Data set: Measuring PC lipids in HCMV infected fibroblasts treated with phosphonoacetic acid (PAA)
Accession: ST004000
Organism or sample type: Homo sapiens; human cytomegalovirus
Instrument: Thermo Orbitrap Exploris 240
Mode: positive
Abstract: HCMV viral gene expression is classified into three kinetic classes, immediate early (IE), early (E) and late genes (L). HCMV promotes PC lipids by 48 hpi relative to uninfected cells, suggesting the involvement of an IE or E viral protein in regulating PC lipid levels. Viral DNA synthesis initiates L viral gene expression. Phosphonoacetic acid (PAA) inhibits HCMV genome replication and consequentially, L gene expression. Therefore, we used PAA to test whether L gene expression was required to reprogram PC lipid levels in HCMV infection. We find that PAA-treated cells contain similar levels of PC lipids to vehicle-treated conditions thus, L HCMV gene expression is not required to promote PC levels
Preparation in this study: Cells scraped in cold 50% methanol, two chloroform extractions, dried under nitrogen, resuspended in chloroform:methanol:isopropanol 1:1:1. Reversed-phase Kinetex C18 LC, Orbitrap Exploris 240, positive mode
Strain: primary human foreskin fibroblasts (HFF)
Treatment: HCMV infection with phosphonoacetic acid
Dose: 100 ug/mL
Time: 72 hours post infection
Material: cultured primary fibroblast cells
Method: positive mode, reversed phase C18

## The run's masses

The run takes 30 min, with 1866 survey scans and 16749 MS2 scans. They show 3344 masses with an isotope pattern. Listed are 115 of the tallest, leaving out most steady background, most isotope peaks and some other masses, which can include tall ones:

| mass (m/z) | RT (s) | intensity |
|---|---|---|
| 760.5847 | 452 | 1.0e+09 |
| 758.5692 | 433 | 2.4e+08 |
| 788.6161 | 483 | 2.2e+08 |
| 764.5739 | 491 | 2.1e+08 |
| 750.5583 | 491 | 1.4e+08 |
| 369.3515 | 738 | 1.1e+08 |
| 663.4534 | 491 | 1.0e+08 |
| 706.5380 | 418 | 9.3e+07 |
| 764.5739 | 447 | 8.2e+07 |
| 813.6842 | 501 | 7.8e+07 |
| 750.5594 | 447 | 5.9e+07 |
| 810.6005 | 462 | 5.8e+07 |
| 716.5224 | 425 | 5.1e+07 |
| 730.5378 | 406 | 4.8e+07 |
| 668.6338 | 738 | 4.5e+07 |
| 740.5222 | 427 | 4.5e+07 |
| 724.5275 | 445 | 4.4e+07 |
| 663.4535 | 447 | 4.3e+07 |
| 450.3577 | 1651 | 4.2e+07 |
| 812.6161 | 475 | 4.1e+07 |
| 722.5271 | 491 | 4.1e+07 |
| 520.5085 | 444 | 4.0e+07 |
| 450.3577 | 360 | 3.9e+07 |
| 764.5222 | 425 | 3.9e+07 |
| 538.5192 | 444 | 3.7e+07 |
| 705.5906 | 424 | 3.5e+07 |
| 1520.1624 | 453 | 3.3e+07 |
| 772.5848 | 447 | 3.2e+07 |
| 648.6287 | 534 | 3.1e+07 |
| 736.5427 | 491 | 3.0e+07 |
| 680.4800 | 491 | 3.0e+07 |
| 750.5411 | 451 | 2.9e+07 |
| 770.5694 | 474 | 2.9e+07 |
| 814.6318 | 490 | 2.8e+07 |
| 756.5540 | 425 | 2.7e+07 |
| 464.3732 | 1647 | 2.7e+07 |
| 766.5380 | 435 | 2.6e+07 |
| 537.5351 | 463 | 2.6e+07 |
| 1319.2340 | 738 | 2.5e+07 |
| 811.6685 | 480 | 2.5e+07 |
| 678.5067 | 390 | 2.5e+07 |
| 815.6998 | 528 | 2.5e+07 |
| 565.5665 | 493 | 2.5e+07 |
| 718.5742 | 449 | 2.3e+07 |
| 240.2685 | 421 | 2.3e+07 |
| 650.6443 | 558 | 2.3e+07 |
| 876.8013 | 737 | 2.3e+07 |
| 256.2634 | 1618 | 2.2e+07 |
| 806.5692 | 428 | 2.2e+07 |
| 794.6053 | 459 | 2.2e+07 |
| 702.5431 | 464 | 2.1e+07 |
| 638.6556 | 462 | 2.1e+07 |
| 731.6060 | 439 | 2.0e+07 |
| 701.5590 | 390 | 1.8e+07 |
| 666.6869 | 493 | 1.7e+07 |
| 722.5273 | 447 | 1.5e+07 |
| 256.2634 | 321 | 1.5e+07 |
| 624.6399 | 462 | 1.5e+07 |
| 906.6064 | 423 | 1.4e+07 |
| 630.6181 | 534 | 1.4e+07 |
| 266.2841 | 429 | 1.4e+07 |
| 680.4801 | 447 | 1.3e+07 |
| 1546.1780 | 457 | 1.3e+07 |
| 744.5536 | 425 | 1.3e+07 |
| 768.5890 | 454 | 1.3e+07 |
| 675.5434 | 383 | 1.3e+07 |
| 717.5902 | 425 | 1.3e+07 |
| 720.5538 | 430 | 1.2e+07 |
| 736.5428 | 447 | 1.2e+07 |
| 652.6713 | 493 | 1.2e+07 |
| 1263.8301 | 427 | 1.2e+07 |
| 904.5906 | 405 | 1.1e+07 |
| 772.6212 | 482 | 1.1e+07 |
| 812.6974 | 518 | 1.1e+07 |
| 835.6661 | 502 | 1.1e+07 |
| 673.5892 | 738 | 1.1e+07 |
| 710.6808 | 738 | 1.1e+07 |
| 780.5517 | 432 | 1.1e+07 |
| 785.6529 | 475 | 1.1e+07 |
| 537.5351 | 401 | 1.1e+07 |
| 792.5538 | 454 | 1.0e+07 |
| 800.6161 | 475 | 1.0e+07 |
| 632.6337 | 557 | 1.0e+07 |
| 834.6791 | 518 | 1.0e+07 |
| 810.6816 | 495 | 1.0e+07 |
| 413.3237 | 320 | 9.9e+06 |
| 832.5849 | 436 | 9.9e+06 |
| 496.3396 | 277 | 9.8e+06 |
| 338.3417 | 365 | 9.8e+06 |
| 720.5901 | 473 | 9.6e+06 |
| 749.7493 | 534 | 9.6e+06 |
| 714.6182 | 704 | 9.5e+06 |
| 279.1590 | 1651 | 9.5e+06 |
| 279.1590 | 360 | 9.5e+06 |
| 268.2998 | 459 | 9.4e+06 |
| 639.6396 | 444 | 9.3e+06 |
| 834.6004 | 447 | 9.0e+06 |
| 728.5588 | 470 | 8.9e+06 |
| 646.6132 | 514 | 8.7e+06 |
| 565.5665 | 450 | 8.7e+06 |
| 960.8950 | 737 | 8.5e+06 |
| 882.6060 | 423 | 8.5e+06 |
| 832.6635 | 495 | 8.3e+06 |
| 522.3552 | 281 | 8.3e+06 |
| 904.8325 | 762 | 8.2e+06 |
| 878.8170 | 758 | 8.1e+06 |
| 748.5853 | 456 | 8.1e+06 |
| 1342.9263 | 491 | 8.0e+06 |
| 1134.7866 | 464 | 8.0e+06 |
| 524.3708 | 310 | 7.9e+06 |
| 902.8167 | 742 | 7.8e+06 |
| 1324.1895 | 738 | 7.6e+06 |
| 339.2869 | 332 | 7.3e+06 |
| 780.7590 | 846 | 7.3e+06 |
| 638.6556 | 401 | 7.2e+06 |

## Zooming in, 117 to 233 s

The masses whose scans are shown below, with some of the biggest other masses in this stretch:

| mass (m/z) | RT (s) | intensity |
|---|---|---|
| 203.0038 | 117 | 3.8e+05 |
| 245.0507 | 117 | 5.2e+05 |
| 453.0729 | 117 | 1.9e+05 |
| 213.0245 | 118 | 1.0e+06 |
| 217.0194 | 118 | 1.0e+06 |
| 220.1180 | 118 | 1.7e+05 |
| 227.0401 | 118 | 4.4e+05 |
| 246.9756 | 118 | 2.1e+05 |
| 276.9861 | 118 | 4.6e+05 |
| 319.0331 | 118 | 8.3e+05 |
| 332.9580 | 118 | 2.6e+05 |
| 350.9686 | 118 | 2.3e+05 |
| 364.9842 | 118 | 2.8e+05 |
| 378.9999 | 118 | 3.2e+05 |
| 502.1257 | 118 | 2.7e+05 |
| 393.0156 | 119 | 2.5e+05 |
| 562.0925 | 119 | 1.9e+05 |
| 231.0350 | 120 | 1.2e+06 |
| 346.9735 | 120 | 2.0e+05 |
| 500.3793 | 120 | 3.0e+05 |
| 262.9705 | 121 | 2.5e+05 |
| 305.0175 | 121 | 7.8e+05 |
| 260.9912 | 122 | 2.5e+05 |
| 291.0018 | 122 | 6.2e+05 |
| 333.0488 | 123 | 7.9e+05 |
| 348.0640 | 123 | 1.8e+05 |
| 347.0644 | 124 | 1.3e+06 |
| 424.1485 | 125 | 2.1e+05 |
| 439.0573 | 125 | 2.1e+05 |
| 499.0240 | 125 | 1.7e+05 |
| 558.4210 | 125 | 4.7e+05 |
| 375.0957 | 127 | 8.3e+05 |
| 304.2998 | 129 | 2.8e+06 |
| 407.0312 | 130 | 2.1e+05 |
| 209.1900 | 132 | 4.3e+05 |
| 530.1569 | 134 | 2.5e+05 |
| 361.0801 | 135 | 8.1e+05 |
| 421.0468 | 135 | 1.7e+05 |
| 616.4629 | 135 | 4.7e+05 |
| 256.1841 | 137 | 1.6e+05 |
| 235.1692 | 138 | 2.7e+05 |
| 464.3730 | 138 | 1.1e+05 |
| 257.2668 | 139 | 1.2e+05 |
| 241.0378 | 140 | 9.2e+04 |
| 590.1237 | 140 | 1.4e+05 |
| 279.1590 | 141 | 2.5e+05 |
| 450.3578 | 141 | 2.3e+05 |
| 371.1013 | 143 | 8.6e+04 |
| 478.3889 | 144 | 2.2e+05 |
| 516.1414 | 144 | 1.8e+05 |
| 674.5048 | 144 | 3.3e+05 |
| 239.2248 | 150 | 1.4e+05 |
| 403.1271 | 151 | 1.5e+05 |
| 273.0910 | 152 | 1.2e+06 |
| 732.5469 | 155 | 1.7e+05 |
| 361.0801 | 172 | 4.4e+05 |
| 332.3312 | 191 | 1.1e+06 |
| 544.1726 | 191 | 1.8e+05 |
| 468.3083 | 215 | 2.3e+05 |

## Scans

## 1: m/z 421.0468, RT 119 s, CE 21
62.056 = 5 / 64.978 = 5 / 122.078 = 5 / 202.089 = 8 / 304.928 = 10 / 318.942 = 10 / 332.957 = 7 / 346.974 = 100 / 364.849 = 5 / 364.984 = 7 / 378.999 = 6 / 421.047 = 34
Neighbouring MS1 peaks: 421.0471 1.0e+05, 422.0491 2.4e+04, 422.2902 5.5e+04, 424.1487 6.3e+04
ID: Reads as inorganic or metal-containing ion.

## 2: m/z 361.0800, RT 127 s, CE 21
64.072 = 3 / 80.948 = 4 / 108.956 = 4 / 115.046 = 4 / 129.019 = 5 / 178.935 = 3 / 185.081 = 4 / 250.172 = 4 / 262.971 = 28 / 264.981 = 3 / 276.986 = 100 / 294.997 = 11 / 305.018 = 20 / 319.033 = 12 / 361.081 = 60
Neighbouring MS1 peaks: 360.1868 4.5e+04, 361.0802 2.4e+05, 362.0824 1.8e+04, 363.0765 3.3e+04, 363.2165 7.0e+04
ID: Reads as metal adduct ion.

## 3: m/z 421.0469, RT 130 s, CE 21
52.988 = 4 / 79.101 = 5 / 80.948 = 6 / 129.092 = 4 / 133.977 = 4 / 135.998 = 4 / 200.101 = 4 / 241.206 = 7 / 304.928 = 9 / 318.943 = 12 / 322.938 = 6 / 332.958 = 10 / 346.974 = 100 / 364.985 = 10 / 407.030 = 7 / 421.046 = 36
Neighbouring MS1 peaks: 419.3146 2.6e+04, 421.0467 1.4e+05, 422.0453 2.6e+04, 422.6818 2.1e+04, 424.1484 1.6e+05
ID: Reads as inorganic or metal-containing ion.

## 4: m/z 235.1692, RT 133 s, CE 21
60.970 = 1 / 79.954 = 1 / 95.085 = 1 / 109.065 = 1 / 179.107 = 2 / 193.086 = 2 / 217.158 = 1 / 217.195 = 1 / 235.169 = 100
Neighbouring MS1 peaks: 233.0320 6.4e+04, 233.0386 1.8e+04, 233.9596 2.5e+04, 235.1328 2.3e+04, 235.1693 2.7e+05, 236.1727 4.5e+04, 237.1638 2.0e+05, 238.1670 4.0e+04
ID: Composition C15H23O2+; not identified further.
Fragment ions:
95.085 C7H11+
109.065 C7H9O+
179.107 C11H15O2+
217.158 C15H21O+
235.169 C15H23O2+ precursor
Possible structures for C15H22O2 [M+H]+ (probability):
13% CC(C)C(=O)C1=CC2C(=O)CC1(C)CC2(C)C
3% Petasol, C=C(C)C1CC2(C)C(=CC1=O)CCC(O)C2C
84% other

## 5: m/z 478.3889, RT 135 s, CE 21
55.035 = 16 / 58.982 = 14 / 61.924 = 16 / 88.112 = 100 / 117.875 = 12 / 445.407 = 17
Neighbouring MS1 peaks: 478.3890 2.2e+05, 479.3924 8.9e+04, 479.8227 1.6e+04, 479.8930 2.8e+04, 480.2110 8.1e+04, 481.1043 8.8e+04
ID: Best ion formula, uncertain: C29H52NO4+. Likely class: Steroids and steroid derivatives.
Fragment ions:
88.112 C5H14N+

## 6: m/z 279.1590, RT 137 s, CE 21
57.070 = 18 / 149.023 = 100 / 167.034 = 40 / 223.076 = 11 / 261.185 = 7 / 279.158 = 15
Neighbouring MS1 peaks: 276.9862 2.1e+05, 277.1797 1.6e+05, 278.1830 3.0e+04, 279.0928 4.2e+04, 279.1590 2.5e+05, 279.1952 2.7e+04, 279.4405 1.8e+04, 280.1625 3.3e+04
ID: Tentatively MEHP, CCCCC(CC)COC(=O)c1ccccc1C(=O)O (C16H22O4, [M+H]+). Likely class: Benzene and substituted derivatives.
Fragment ions:
57.070 C4H9+
149.023 C8H5O3+
167.034 C8H7O4+
279.158 C16H23O4+ precursor
Possible structures for C16H22O4 [M+H]+ (probability):
66% MEHP, CCCCC(CC)COC(=O)c1ccccc1C(=O)O
4% Octyl hydrogen phthalate, CCCCCCCCOC(=O)c1ccccc1C(=O)O
30% other

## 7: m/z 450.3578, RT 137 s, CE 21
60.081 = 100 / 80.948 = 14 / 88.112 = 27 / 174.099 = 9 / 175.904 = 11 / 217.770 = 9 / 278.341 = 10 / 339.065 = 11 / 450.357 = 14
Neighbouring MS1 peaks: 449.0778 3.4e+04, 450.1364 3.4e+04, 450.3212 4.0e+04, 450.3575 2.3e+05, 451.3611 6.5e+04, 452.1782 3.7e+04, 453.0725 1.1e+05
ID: Best ion formula, uncertain: C27H48NO4+.
Fragment ions:
60.081 C3H10N+
88.112 C5H14N+
450.357 C27H48NO4+ precursor

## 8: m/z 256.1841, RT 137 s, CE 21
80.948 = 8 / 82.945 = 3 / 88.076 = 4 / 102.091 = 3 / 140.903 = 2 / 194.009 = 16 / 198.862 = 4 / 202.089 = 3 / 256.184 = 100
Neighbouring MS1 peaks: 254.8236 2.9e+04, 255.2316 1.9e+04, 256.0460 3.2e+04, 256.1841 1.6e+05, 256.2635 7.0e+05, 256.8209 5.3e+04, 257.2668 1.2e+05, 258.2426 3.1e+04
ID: No confident match or formula. The spectrum may be mixed.

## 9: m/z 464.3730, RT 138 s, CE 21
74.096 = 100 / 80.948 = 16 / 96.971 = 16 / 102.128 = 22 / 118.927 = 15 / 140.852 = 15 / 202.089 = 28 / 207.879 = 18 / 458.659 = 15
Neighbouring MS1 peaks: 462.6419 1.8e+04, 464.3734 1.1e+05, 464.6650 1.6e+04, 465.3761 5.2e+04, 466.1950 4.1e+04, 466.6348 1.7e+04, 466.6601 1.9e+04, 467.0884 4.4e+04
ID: Best ion formula, uncertain: C28H50NO4+. This scan alone may not settle the call. Some main peaks are unassigned, so the spectrum may be mixed.

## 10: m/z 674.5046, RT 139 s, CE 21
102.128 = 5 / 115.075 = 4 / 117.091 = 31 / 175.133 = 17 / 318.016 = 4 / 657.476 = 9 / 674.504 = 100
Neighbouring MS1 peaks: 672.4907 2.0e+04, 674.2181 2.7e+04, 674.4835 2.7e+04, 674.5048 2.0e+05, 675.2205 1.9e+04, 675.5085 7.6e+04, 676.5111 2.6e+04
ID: Tentatively PPG (11), CC(O)COC(C)COC(C)COC(C)COC(C)COC(C)COC(C)COC(C)COC(C)COC(C)COC(C)CO (C33H68O12, [M+NH4]+). Likely class: Organooxygen compounds.
Fragment ions:
115.075 C6H11O2+
117.091 C6H13O2+
175.133 C9H19O3+
674.504 C33H72NO12+ precursor
Possible structures for C33H68O12 [M+NH4]+ (probability):
67% PPG (11), CC(O)COC(C)COC(C)COC(C)COC(C)COC(C)COC(C)COC(C)COC(C)COC(C)COC(C)CO
33% other

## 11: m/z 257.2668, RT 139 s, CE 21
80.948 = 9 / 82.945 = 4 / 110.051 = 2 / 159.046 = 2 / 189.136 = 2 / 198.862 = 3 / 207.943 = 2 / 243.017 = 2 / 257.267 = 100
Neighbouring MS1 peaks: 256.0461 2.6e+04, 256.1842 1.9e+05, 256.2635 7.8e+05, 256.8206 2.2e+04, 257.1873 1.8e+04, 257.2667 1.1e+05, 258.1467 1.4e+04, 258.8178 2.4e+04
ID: Reads as inorganic or metal-containing ion.

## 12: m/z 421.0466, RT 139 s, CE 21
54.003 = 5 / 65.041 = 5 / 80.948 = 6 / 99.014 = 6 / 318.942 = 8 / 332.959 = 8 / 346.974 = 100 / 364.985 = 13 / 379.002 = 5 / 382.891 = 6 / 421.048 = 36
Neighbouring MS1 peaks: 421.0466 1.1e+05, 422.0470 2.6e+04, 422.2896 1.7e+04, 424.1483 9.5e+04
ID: Reads as inorganic or metal-containing ion.

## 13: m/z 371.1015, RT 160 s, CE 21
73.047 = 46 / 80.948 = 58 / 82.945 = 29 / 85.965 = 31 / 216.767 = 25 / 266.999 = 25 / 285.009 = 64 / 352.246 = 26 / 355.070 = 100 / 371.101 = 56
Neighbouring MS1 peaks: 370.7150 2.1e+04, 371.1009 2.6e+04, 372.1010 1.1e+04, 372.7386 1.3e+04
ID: Reads as siloxane background ion. This scan alone may not settle the call.

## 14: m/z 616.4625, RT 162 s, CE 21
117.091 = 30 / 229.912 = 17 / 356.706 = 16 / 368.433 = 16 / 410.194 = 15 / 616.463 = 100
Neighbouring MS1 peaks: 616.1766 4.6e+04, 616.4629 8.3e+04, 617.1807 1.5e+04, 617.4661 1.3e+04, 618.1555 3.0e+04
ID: Composition C30H66NO11+; not identified further. This scan alone may not settle the call.

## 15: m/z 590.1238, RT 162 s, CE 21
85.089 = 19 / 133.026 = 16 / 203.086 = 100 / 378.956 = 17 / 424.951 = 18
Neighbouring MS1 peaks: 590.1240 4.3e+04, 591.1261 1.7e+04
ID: No confident match or formula.

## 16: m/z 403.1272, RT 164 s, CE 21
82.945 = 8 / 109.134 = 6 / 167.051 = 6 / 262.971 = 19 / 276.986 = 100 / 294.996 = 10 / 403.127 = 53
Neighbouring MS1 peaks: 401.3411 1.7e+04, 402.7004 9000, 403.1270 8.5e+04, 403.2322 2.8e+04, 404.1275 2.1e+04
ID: Reads as metal adduct ion.

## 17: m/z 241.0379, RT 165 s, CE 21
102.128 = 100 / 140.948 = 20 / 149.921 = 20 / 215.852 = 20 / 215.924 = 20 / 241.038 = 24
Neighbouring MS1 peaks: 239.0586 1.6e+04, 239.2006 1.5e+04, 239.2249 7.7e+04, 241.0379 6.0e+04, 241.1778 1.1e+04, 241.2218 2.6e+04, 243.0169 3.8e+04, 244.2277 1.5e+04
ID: Reads as inorganic or metal-containing ion.

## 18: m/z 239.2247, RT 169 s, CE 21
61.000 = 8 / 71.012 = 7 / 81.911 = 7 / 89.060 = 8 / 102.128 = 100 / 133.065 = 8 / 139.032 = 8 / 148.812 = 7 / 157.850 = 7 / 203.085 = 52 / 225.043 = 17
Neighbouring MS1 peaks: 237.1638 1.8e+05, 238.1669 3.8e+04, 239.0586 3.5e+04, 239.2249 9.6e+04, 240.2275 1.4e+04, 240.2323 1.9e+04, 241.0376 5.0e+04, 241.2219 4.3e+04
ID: Unknown.

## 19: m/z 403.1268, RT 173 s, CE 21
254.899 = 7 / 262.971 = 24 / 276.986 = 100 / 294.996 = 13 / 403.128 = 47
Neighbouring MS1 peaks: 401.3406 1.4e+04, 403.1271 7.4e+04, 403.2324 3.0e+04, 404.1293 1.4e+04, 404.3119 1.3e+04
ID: Reads as metal adduct ion.

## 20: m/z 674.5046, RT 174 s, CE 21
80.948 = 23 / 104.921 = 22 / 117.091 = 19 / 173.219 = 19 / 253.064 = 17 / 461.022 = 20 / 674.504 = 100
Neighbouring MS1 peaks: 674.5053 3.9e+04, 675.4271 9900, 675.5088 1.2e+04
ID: Composition C33H72NO12+; not identified further. This scan alone may not settle the call.

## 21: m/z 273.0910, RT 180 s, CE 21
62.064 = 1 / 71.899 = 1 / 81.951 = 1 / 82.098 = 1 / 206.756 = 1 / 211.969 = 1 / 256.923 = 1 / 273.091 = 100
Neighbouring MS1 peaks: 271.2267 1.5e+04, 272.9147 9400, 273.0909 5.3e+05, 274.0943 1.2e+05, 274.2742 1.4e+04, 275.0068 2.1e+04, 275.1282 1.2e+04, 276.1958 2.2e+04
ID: Best ion formula, uncertain: C19H13O2+. This scan alone may not settle the call.

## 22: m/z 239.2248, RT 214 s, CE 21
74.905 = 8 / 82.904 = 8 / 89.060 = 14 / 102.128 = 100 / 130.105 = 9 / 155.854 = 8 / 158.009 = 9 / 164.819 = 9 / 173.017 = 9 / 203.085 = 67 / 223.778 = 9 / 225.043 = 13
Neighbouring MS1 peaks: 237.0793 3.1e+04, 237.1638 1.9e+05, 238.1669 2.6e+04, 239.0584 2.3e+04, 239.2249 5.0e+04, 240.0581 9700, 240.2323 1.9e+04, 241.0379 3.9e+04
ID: No annotation.

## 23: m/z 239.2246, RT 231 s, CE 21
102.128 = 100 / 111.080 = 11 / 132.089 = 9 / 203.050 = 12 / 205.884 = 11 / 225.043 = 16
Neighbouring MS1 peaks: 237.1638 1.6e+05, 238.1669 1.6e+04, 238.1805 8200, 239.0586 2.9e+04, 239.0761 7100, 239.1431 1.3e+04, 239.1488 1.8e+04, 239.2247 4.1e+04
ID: Unassigned. The spectrum may be mixed.

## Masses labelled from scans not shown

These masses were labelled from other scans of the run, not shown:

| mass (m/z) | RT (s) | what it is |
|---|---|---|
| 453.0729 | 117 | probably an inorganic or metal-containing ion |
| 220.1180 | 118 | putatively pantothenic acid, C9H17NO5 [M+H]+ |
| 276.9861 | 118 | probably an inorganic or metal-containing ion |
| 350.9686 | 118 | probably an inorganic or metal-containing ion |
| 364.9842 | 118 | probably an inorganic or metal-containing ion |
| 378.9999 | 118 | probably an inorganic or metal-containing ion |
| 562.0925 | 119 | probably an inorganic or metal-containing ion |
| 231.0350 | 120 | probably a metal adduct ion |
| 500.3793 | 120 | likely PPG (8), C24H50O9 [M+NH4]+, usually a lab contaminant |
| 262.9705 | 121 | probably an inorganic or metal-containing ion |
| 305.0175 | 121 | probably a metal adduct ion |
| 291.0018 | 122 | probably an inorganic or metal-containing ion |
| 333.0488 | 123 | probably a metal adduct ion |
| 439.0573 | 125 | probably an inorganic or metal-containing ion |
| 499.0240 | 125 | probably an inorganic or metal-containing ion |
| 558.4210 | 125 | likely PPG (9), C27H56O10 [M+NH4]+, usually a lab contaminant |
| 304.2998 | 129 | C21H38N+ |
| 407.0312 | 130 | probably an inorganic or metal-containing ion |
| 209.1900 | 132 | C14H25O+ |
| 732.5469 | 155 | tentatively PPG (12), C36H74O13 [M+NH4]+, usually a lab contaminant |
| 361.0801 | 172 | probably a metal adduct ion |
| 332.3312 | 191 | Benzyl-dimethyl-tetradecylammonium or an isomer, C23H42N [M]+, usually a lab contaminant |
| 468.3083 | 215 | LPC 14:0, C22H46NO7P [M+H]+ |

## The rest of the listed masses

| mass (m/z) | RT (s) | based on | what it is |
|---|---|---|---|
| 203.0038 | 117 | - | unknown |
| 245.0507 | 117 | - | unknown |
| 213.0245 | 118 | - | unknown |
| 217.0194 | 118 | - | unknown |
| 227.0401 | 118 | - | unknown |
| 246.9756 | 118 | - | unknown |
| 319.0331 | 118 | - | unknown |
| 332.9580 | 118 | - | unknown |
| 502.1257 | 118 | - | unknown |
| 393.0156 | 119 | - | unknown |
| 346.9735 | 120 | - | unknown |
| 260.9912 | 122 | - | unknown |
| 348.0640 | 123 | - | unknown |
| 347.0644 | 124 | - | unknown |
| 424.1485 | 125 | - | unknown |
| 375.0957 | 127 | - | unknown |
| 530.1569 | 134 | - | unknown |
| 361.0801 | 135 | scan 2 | probably a metal adduct ion |
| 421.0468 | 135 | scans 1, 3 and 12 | probably an inorganic or metal-containing ion |
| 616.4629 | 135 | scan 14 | probably C30H66NO11+ |
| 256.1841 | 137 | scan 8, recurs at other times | unknown (perhaps background, or a peak's tail) |
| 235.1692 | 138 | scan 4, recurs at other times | C15H23O2+ (perhaps background, or a peak's tail) |
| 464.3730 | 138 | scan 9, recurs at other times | tentatively C28H50NO4+ (the spectrum may be mixed) (perhaps background, or a peak's tail) |
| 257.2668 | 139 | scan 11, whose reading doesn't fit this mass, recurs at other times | unknown (perhaps background, or a peak's tail) |
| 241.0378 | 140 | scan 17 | probably an inorganic or metal-containing ion |
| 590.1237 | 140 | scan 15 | unknown |
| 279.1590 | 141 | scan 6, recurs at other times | tentatively MEHP, C16H22O4 [M+H]+, usually a lab contaminant (perhaps background, or a peak's tail) |
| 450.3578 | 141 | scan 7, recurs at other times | tentatively C27H48NO4+ (perhaps background, or a peak's tail) |
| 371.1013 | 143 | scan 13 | probably a siloxane background ion |
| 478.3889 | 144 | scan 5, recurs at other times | tentatively C29H52NO4+ (perhaps background, or a peak's tail) |
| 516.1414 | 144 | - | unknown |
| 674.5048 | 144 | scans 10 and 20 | tentatively PPG (11), C33H68O12 [M+NH4]+, usually a lab contaminant |
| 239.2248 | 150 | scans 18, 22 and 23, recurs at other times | unknown (perhaps background, or a peak's tail) |
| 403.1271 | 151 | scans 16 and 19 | probably a metal adduct ion |
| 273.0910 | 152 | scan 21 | tentatively C19H13O2+ |
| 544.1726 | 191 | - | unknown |